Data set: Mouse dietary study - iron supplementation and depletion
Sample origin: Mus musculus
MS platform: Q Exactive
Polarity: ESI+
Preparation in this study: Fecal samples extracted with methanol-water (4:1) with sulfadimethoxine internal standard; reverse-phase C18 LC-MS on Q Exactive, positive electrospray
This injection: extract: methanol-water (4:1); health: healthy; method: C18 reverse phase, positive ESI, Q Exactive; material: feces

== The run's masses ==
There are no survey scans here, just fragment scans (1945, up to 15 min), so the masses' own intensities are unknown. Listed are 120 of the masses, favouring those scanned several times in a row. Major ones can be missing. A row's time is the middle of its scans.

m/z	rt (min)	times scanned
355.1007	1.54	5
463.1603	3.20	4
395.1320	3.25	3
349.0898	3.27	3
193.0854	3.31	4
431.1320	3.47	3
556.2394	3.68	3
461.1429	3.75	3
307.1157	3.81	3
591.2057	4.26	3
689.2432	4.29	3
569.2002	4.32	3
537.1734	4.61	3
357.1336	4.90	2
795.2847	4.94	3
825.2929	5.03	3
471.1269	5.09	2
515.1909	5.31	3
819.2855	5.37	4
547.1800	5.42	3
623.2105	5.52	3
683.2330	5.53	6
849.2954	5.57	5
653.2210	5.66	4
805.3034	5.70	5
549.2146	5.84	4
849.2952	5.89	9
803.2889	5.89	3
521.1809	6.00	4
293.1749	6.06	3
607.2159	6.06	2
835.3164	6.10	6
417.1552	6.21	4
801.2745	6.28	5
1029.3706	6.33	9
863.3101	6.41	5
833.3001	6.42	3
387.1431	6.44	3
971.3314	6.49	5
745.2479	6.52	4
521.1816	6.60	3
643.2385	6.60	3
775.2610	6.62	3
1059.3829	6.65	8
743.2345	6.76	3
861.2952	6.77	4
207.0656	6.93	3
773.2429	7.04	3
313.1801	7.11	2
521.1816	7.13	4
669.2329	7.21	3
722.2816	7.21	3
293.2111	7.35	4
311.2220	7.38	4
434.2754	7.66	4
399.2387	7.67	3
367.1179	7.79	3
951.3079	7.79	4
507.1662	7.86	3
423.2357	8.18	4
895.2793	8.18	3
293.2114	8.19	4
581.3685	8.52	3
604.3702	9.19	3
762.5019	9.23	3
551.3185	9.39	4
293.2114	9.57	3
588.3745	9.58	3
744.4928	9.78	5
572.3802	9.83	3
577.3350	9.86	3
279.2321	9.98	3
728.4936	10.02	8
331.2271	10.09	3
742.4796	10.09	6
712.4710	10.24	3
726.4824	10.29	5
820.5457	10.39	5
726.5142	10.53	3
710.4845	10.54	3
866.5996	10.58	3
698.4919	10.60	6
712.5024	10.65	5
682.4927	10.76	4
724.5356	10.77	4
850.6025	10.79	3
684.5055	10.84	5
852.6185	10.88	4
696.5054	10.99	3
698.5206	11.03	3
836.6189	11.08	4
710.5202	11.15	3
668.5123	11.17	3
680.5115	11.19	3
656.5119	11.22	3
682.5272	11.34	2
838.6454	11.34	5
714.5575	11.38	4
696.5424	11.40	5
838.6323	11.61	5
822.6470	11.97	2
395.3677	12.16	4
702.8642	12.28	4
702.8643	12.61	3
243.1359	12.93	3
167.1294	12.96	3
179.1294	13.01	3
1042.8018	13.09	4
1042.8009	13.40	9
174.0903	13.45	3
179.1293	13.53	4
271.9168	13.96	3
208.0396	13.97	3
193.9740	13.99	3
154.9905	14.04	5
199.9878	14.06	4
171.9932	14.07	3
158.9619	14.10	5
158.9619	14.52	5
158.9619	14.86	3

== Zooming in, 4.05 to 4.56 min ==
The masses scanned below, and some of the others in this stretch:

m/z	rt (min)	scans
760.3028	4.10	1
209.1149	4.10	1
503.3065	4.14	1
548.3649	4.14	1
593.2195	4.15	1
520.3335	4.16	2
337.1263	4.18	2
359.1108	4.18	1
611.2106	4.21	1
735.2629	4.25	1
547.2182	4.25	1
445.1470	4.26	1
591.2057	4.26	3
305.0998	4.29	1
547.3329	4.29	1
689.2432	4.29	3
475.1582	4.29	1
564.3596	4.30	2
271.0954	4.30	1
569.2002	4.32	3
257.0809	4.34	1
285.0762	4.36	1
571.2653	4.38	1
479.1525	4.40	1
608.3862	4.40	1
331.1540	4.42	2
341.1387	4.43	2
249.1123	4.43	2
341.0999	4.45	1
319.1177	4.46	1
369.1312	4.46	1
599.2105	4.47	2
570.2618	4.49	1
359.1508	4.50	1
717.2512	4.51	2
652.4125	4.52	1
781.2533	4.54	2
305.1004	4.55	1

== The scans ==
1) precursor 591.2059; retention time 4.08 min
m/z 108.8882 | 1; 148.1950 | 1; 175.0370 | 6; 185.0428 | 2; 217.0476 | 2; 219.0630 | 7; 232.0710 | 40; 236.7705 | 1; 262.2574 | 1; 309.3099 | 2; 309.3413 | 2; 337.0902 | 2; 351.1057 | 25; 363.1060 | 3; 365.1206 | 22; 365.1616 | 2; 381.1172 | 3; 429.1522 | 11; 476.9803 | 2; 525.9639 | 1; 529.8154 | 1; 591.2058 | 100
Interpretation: [M+Na]+ of C27H36O13; a weak lead is Citrusin B, COc1cc(C(O)C(CO)Oc2c(OC)cc(C=CCO)cc2OC)ccc1OC1OC(CO)C(O)C(O)C1O or something close to it. Likely class: Lignan glycosides.
Peaks:
- 175.0370 = C8H8NaO3+
- 185.0428 = C6H10NaO5+
- 217.0476 = C10H10NaO4+
- 219.0630 = C10H12NaO4+
- 232.0710 = C11H13NaO4+•
- 337.0902 = C14H18NaO8+
- 351.1057 = C15H20NaO8+
- 363.1060 = C16H20NaO8+
- 365.1616 = C19H25O7+
- 381.1172 = C16H22NaO9+
- 429.1522 = C21H26NaO8+ (C6H10O5 lost)
- 591.2058 = precursor

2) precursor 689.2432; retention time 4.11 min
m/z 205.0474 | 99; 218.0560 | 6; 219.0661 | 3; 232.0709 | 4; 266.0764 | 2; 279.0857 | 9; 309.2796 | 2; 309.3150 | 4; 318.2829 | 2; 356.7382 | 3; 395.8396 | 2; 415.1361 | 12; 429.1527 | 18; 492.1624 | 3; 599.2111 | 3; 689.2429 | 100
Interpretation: Ion C32H42NaO15+, likely [M+Na]+ of C32H42O15; structure open.
Peaks:
- 205.0474 = C9H10NaO4+
- 279.0857 = C12H16NaO6+
- 429.1527 = C21H26NaO8+
- 689.2429 = precursor
Structure candidates for C32H42O15 [M+Na]+, most likely first:
- COc1cc(C(O)C(CO)Oc2c(OC)cc(C(O)C(CO)Oc3c(OC)cc(C(O)C(O)CO)cc3OC)cc2OC)ccc1O (in silico): 13%
- none of these: 87%

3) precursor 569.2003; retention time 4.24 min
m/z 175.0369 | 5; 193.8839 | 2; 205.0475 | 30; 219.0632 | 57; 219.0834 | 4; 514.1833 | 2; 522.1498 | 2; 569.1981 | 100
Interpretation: Best ion formula, uncertain: C28H34NaO11+.
Peaks:
- 175.0369 = C8H8NaO3+
- 205.0475 = C9H10NaO4+
- 219.0632 = C10H12NaO4+
- 569.1981 = precursor

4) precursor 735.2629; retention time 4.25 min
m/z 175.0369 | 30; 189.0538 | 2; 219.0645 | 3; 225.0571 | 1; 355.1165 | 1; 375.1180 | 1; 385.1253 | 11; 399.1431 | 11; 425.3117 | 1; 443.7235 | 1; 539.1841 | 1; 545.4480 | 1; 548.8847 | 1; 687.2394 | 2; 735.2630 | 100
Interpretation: Best ion formula, uncertain: C37H44NaO14+.
Peaks:
- 175.0369 = C8H8NaO3+
- 189.0538 = C9H10NaO3+
- 219.0645 = C10H12NaO4+
- 355.1165 = C18H20NaO6+
- 399.1431 = C20H24NaO7+
- 735.2630 = precursor
Structure candidates for C37H44O14 [M+Na]+, most likely first:
- COc1cc(C(O)C(CO)Oc2ccc(C(O)C(CO)Oc3ccc(C(O)C(CO)c4ccc(O)c(OC)c4)cc3OC)cc2OC)ccc1O: 13%
- none of these: 87%

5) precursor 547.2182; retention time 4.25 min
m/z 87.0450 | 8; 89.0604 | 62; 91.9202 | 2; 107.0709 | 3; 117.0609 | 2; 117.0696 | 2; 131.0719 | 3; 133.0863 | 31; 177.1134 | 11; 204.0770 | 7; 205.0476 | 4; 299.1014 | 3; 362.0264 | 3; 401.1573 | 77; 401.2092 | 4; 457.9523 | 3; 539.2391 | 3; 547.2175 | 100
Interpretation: Best ion formula, uncertain: C28H35O11+. This ion alone may not settle the call.
Peaks:
- 87.0450 = C4H7O2+
- 89.0604 = C4H9O2+
- 107.0709 = C4H11O3+
- 133.0863 = C6H13O3+
- 177.1134 = C8H17O4+
- 547.2175 = precursor

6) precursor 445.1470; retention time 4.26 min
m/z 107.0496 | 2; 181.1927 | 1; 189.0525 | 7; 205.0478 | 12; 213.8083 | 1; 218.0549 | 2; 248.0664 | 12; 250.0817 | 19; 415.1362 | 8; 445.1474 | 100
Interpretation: Ion C21H26NaO9+, likely [M+Na]+ of C21H26O9; structure open.
Peaks:
- 107.0496 = C7H7O+
- 189.0525 = C9H10NaO3+
- 205.0478 = C9H10NaO4+
- 218.0549 = C10H11NaO4+•
- 248.0664 = C11H13NaO5+•
- 250.0817 = C11H15NaO5+•
- 445.1474 = precursor
Structure candidates for C21H26O9 [M+Na]+, most likely first:
- COc1cc(C(=O)C(CO)Oc2c(OC)cc(CC(O)CO)cc2OC)ccc1O (in silico): 11%
- COc1cc(C(=O)C(CO)Oc2c(OC)cc(C(O)CCO)cc2OC)ccc1O (in silico): 5%
- none of these: 84%

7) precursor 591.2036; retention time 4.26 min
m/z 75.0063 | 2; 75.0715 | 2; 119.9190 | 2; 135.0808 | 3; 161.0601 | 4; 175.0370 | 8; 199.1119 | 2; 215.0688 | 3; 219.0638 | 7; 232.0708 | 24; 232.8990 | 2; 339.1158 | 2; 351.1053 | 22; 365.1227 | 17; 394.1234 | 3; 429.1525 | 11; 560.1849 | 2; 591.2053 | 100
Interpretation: [M+Na]+ of C27H36O13; a weak lead is Citrusin B, COc1cc(C(O)C(CO)Oc2c(OC)cc(C=CCO)cc2OC)ccc1OC1OC(CO)C(O)C(O)C1O or something close to it. Likely class: Lignan glycosides.
Peaks:
- 135.0808 = C9H11O+
- 161.0601 = C10H9O2+
- 175.0370 = C8H8NaO3+
- 199.1119 = C14H15O+
- 215.0688 = C11H12NaO3+
- 219.0638 = C10H12NaO4+
- 232.0708 = C11H13NaO4+•
- 351.1053 = C15H20NaO8+
- 365.1227 = C16H22NaO8+
- 429.1525 = C21H26NaO8+ (C6H10O5 lost)
- 591.2053 = precursor

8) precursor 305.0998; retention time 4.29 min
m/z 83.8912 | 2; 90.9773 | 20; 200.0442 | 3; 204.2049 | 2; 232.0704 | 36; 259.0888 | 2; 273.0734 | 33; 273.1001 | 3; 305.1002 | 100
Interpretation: Best ion formula, uncertain: C14H18NaO6+.
Peaks:
- 232.0704 = C11H13NaO4+•
- 273.0734 = C13H14NaO5+ (CH4O lost)
- 305.1002 = precursor
Structure candidates for C14H18O6 [M+Na]+, most likely first:
- methyl 2-(4-butanoyl-5-hydroxy-2-methoxyphenoxy)acetate, CCCC(=O)c1cc(OC)c(OCC(=O)OC)cc1O: 15%
- none of these: 85%

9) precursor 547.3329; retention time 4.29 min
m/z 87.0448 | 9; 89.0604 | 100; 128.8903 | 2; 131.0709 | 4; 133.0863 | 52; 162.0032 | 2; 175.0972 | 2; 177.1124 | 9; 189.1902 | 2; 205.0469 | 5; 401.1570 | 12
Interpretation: Likely dodecaethylene glycol, OCCOCCOCCOCCOCCOCCOCCOCCOCCOCCOCCOCCO (C24H50O13, [M+H]+).
Peaks:
- 87.0448 = C4H7O2+
- 89.0604 = C4H9O2+
- 131.0709 = C6H11O3+
- 133.0863 = C6H13O3+
- 177.1124 = C8H17O4+
Structure candidates for C24H50O13 [M+H]+, most likely first:
- dodecaethylene glycol, OCCOCCOCCOCCOCCOCCOCCOCCOCCOCCOCCOCCO: 83%
- none of these: 17%

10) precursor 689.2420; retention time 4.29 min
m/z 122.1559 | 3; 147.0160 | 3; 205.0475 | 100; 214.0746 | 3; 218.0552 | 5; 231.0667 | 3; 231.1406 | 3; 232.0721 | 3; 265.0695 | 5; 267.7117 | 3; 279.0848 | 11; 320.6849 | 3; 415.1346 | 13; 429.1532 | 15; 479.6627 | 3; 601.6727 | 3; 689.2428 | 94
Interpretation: Ion C32H42NaO15+, likely [M+Na]+ of C32H42O15; structure open.
Peaks:
- 205.0475 = C9H10NaO4+
- 265.0695 = C11H14NaO6+
- 279.0848 = C12H16NaO6+
- 429.1532 = C21H26NaO8+
- 689.2428 = precursor
Structure candidates for C32H42O15 [M+Na]+, most likely first:
- COc1cc(C(O)C(CO)Oc2c(OC)cc(C(O)C(CO)Oc3c(OC)cc(C(O)C(O)CO)cc3OC)cc2OC)ccc1O (in silico): 13%
- none of these: 87%

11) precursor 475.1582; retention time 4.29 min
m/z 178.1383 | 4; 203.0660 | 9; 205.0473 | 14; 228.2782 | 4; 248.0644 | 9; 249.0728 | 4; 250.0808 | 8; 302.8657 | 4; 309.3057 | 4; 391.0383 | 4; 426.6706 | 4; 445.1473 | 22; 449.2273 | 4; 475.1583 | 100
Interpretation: Best ion formula, uncertain: C22H28NaO10+. The call may need more than this one scan.

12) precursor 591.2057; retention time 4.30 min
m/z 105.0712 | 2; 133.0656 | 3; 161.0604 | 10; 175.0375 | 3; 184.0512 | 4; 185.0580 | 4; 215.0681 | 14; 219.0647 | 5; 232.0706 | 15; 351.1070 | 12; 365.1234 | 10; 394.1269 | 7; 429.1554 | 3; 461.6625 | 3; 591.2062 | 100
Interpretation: Best ion formula, uncertain: C27H36NaO13+.
Peaks:
- 105.0712 = C8H9+
- 133.0656 = C9H9O+
- 161.0604 = C10H9O2+
- 175.0375 = C8H8NaO3+
- 185.0580 = C10H10NaO2+
- 215.0681 = C11H12NaO3+
- 232.0706 = C11H13NaO4+•
- 351.1070 = C15H20NaO8+
- 365.1234 = C18H21O8+
- 394.1269 = C19H22O9+•
- 429.1554 = C23H25O8+
- 591.2062 = precursor
Structure candidates for C27H36O13 [M+Na]+, most likely first:
- Citrusin B, COc1cc(C(O)C(CO)Oc2c(OC)cc(C=CCO)cc2OC)ccc1OC1OC(CO)C(O)C(O)C1O: 13%
- none of these: 87%

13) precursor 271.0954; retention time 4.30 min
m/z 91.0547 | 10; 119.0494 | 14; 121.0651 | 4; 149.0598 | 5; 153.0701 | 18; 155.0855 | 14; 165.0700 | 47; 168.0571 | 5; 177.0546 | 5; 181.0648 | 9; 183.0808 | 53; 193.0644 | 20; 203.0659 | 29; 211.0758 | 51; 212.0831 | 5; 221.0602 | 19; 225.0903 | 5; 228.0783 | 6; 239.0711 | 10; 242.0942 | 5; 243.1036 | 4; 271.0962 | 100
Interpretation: [M+H]+ of C16H14O4; a weak lead is COc1cc(C=Cc2ccc(O)c(C=O)c2)ccc1O or something close to it. Likely class: Stilbenes.
Peaks:
- 91.0547 = C7H7+ (C9H8O4 lost)
- 119.0494 = C8H7O+ (C8H8O3 lost)
- 121.0651 = C8H9O+ (C8H6O3 lost)
- 149.0598 = C9H9O2+ (C7H6O2 lost)
- 153.0701 = C12H9+ (C4H6O4 lost)
- 155.0855 = C12H11+ (C4H4O4 lost)
- 165.0700 = C13H9+ (C3H6O4 lost)
- 177.0546 = C10H9O3+ (C6H6O lost)
- 181.0648 = C13H9O+ (C3H6O3 lost)
- 183.0808 = C13H11O+ (C3H4O3 lost)
- 211.0758 = C14H11O2+ (C2H4O2 lost)
- 221.0602 = C15H9O2+
- 228.0783 = C14H12O3+•
- 239.0711 = C15H11O3+ (CH4O lost)
- 271.0962 = precursor
Structure candidates for C16H14O4 [M+H]+, most likely first:
- COc1cc(C=Cc2ccc(O)c(C=O)c2)ccc1O: 12%
- COc1cc(C=Cc2ccc(O)cc2)cc(C=O)c1O (in silico): 5%
- none of these: 83%

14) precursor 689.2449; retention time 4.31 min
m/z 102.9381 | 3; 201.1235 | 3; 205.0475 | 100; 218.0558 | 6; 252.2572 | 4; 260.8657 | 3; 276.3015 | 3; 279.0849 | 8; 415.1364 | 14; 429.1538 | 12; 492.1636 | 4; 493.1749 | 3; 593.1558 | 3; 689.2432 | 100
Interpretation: Ion C32H42NaO15+, likely [M+Na]+ of C32H42O15; structure open.
Peaks:
- 205.0475 = C9H10NaO4+
- 279.0849 = C12H16NaO6+
- 415.1364 = C20H24NaO8+
- 429.1538 = C21H26NaO8+
- 689.2432 = precursor
Structure candidates for C32H42O15 [M+Na]+, most likely first:
- COc1cc(C(O)C(CO)Oc2c(OC)cc(C(O)C(CO)Oc3c(OC)cc(C(O)C(O)CO)cc3OC)cc2OC)ccc1O (in silico): 13%
- none of these: 87%

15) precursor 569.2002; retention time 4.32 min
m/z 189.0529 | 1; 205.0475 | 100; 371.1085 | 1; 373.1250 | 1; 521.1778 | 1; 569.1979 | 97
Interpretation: Best ion formula, uncertain: C28H34NaO11+.
Peaks:
- 205.0475 = C9H10NaO4+
- 569.1979 = precursor

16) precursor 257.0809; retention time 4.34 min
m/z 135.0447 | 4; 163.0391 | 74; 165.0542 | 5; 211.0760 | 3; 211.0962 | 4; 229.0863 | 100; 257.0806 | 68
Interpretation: Ion formula C15H13O4+; adduct and structure open.
Peaks:
- 135.0447 = C8H7O2+ (C7H6O2 lost)
- 163.0391 = C9H7O3+ (C6H6O lost)
- 229.0863 = C14H13O3+ (CO lost)
- 257.0806 = precursor

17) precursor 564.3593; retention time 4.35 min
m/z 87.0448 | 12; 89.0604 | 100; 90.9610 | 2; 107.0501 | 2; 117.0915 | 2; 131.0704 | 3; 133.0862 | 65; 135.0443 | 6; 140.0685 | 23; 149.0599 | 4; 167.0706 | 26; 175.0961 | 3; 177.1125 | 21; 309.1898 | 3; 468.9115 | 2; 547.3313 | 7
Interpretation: Comes out with scan 9, and the two masses fit one molecule, C24H50O13, as [M+H]+ there and [M+NH4]+ here. Level 3: C24H50O13 | [M+NH4]+ | dodecaethylene glycol or isomer | C(COCCOCCO)OCCOCCOCCOCCOCCOCCOCCOCCOCCO. Class: Organic oxygen compounds / Organooxygen compounds.
Peaks:
- 87.0448 = C4H7O2+
- 89.0604 = C4H9O2+
- 117.0915 = C6H13O2+
- 131.0704 = C6H11O3+
- 133.0862 = C6H13O3+
- 175.0961 = C8H15O4+
- 177.1125 = C8H17O4+

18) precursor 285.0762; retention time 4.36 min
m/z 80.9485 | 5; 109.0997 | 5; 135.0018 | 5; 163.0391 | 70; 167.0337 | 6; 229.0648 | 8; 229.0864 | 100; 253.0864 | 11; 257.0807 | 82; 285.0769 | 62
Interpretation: Tentatively Prunetin, COc1cc(O)c2c(=O)c(-c3ccc(O)cc3)coc2c1 (C16H12O5, [M+H]+). Likely class: Isoflavonoids.
Peaks:
- 163.0391 = C9H7O3+ (C7H6O2 lost)
- 167.0337 = C8H7O4+ (C8H6O lost)
- 229.0864 = C14H13O3+ (C2O2 lost)
- 285.0769 = precursor
Structure candidates for C16H12O5 [M+H]+, most likely first:
- Prunetin, COc1cc(O)c2c(=O)c(-c3ccc(O)cc3)coc2c1: 67%
- none of these: 33%

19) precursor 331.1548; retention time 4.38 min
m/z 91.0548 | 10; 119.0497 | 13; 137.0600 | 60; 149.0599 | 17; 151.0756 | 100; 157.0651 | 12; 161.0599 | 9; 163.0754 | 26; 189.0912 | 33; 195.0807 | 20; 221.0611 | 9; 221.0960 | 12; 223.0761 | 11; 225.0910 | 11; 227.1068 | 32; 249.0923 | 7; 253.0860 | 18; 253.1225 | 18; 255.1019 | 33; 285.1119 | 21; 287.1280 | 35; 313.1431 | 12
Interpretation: Ion formula C19H23O5+; adduct and structure open.
Peaks:
- 91.0548 = C7H7+
- 119.0497 = C8H7O+
- 137.0600 = C8H9O2+ (C11H14O3 lost)
- 149.0599 = C9H9O2+ (C10H14O3 lost)
- 151.0756 = C9H11O2+ (C10H12O3 lost)
- 157.0651 = C11H9O+ (C8H14O4 lost)
- 161.0599 = C10H9O2+ (C9H14O3 lost)
- 163.0754 = C10H11O2+ (C9H12O3 lost)
- 189.0912 = C12H13O2+ (C7H10O3 lost)
- 195.0807 = C14H11O+ (C5H12O4 lost)
- 221.0960 = C16H13O+
- 225.0910 = C15H13O2+ (C4H10O3 lost)
- 227.1068 = C15H15O2+ (C4H8O3 lost)
- 249.0923 = C17H13O2+
- 253.0860 = C16H13O3+
- 253.1225 = C17H17O2+ (C2H6O3 lost)
- 255.1019 = C16H15O3+ (C3H8O2 lost)
- 287.1280 = C17H19O4+ (C2H4O lost)

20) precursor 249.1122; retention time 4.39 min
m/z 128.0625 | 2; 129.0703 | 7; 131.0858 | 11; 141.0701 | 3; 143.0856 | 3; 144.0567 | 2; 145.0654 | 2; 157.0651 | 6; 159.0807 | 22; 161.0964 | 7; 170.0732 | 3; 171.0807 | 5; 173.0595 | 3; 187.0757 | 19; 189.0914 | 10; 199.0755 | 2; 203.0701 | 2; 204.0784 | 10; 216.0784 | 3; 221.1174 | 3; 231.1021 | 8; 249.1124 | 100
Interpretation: Ion formula C14H17O4+; adduct and structure open.
Peaks:
- 129.0703 = C10H9+ (C4H8O4 lost)
- 131.0858 = C10H11+ (C4H6O4 lost)
- 141.0701 = C11H9+ (C3H8O4 lost)
- 143.0856 = C11H11+ (C3H6O4 lost)
- 145.0654 = C10H9O+ (C4H8O3 lost)
- 157.0651 = C11H9O+ (C3H8O3 lost)
- 159.0807 = C11H11O+ (C3H6O3 lost)
- 161.0964 = C11H13O+ (C3H4O3 lost)
- 170.0732 = C12H10O+•
- 171.0807 = C12H11O+ (C2H6O3 lost)
- 173.0595 = C11H9O2+ (C3H8O2 lost)
- 187.0757 = C12H11O2+ (C2H6O2 lost)
- 189.0914 = C12H13O2+ (C2H4O2 lost)
- 199.0755 = C13H11O2+
- 203.0701 = C12H11O3+ (C2H6O lost)
- 204.0784 = C12H12O3+•
- 216.0784 = C13H12O3+•
- 221.1174 = C13H17O3+ (CO lost)
- 231.1021 = C14H15O3+ (H2O lost)
- 249.1124 = precursor

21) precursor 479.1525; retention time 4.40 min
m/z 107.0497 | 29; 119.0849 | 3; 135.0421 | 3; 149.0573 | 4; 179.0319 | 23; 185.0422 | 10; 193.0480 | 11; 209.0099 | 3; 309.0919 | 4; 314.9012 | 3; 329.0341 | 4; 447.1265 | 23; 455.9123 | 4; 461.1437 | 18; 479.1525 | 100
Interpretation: Ion C21H28NaO11+, likely [M+Na]+ of C21H28O11; structure open.
Peaks:
- 107.0497 = C7H7O+
- 135.0421 = C6H8NaO2+
- 149.0573 = C7H10NaO2+
- 179.0319 = C7H8NaO4+
- 185.0422 = C6H10NaO5+
- 193.0480 = C8H10NaO4+
- 447.1265 = C20H24NaO10+ (CH4O lost)
- 461.1437 = C21H26NaO10+ (H2O lost)
- 479.1525 = precursor

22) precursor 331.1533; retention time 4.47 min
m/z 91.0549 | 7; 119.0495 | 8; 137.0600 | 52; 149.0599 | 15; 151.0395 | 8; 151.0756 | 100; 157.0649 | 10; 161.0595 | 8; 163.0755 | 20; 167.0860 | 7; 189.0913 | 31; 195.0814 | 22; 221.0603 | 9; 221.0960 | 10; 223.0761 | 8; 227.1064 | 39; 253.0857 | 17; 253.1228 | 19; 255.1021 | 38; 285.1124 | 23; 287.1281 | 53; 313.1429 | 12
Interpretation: Ion C19H23O5+, likely [M+H]+ of C19H22O5; structure open.
Peaks:
- 91.0549 = C7H7+
- 119.0495 = C8H7O+
- 137.0600 = C8H9O2+ (C11H14O3 lost)
- 149.0599 = C9H9O2+ (C10H14O3 lost)
- 151.0395 = C8H7O3+ (C11H16O2 lost)
- 151.0756 = C9H11O2+ (C10H12O3 lost)
- 157.0649 = C11H9O+ (C8H14O4 lost)
- 161.0595 = C10H9O2+ (C9H14O3 lost)
- 163.0755 = C10H11O2+ (C9H12O3 lost)
- 167.0860 = C13H11+ (C6H12O5 lost)
- 189.0913 = C12H13O2+ (C7H10O3 lost)
- 195.0814 = C14H11O+ (C5H12O4 lost)
- 221.0960 = C16H13O+
- 253.1228 = C17H17O2+ (C2H6O3 lost)
- 255.1021 = C16H15O3+ (C3H8O2 lost)
- 285.1124 = C17H17O4+ (C2H6O lost)
- 287.1281 = C17H19O4+ (C2H4O lost)

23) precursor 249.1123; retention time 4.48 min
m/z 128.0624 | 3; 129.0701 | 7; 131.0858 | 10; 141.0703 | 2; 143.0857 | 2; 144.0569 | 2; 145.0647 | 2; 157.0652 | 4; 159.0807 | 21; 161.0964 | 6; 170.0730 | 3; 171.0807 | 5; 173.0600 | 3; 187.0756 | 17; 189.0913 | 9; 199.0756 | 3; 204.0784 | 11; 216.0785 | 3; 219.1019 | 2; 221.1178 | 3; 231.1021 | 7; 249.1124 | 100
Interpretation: Ion formula C14H17O4+; adduct and structure open.
Peaks:
- 128.0624 = C10H8+•
- 129.0701 = C10H9+ (C4H8O4 lost)
- 131.0858 = C10H11+ (C4H6O4 lost)
- 141.0703 = C11H9+ (C3H8O4 lost)
- 143.0857 = C11H11+ (C3H6O4 lost)
- 144.0569 = C10H8O+•
- 145.0647 = C10H9O+ (C4H8O3 lost)
- 157.0652 = C11H9O+ (C3H8O3 lost)
- 159.0807 = C11H11O+ (C3H6O3 lost)
- 161.0964 = C11H13O+ (C3H4O3 lost)
- 170.0730 = C12H10O+•
- 171.0807 = C12H11O+ (C2H6O3 lost)
- 173.0600 = C11H9O2+ (C3H8O2 lost)
- 187.0756 = C12H11O2+ (C2H6O2 lost)
- 189.0913 = C12H13O2+ (C2H4O2 lost)
- 199.0756 = C13H11O2+
- 204.0784 = C12H12O3+•
- 216.0785 = C13H12O3+•
- 219.1019 = C13H15O3+ (CH2O lost)
- 221.1178 = C13H17O3+ (CO lost)
- 231.1021 = C14H15O3+ (H2O lost)
- 249.1124 = precursor

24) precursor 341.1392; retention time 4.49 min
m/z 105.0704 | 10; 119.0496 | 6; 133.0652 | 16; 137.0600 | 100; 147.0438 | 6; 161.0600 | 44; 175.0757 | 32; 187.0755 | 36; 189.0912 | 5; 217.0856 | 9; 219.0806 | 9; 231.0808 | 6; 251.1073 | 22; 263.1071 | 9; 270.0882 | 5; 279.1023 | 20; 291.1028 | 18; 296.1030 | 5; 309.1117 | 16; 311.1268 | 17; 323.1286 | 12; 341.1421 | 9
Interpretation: Ion formula C20H21O5+; adduct and structure open.
Peaks:
- 105.0704 = C8H9+
- 119.0496 = C8H7O+
- 133.0652 = C9H9O+
- 137.0600 = C8H9O2+
- 147.0438 = C9H7O2+ (C11H14O3 lost)
- 161.0600 = C10H9O2+ (C10H12O3 lost)
- 175.0757 = C11H11O2+ (C9H10O3 lost)
- 187.0755 = C12H11O2+ (C8H10O3 lost)
- 189.0912 = C12H13O2+ (C8H8O3 lost)
- 219.0806 = C16H11O+ (C4H10O4 lost)
- 231.0808 = C17H11O+
- 251.1073 = C17H15O2+ (C3H6O3 lost)
- 263.1071 = C18H15O2+ (C2H6O3 lost)
- 279.1023 = C18H15O3+ (C2H6O2 lost)
- 291.1028 = C19H15O3+
- 323.1286 = C20H19O4+ (H2O lost)
- 341.1421 = precursor

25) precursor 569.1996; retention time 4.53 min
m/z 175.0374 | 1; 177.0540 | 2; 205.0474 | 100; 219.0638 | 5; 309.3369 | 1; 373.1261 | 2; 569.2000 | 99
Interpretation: Best ion formula, uncertain: C28H34NaO11+.
Peaks:
- 205.0474 = C9H10NaO4+
- 219.0638 = C10H12NaO4+
- 569.2000 = precursor

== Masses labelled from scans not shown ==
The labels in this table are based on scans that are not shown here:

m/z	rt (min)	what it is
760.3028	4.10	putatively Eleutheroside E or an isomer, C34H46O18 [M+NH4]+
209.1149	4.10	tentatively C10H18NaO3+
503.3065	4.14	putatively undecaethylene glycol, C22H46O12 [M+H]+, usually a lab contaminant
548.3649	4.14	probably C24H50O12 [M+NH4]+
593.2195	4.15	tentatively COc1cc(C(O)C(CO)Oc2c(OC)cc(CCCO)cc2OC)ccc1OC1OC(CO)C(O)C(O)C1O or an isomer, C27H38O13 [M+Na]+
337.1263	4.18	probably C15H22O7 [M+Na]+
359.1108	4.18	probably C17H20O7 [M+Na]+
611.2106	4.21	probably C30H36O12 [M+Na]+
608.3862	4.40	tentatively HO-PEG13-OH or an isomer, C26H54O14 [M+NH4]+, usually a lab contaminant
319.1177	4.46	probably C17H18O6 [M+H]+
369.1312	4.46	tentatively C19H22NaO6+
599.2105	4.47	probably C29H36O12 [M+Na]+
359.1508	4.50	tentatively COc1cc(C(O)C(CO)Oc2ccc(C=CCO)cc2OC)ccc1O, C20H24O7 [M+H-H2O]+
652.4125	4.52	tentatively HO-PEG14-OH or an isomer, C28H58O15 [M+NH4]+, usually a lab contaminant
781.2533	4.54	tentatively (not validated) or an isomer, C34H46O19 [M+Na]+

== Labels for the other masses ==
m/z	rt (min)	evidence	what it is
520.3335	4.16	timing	probably [M+NH4]+ of the molecule that gives 503.3065 (putatively undecaethylene glycol), usually a lab contaminant
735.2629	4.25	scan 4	tentatively C37H44NaO14+
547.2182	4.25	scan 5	tentatively C28H35O11+
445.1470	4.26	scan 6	probably C21H26O9 [M+Na]+
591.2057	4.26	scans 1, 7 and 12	tentatively Citrusin B or an isomer, C27H36O13 [M+Na]+
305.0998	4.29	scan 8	tentatively C14H18NaO6+
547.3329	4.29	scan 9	likely dodecaethylene glycol, C24H50O13 [M+H]+, usually a lab contaminant
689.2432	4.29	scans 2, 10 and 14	probably C32H42O15 [M+Na]+
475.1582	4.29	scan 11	tentatively C22H28NaO10+
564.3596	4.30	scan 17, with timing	probably [M+NH4]+ of the molecule that gives 547.3329 (likely dodecaethylene glycol), usually a lab contaminant
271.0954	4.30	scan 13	tentatively COc1cc(C=Cc2ccc(O)c(C=O)c2)ccc1O or an isomer, C16H14O4 [M+H]+
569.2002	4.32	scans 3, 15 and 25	tentatively C28H34NaO11+
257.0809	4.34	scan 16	C15H13O4+
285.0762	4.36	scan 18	tentatively Prunetin, C16H12O5 [M+H]+
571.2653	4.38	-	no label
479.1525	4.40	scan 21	probably C21H28O11 [M+Na]+
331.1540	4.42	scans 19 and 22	probably C19H22O5 [M+H]+
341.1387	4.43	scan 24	C20H21O5+
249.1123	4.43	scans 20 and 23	C14H17O4+
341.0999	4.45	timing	probably [M+Na]+ of the molecule that gives 319.1177 (C17H18O6)
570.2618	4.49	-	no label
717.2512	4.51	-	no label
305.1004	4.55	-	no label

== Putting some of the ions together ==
- At 4.14 min, 2 masses probably come from one molecule, putatively undecaethylene glycol (C22H46O12), usually a lab contaminant: 503.3065 [M+H]+ and 520.3335 [M+NH4]+.
- At 4.29 min, 2 masses probably come from one molecule, likely dodecaethylene glycol (C24H50O13), usually a lab contaminant: 547.3329 [M+H]+ and 564.3596 [M+NH4]+.
- At 4.46 min, 2 masses probably come from one molecule, C17H18O6: 319.1177 [M+H]+ and 341.0999 [M+Na]+.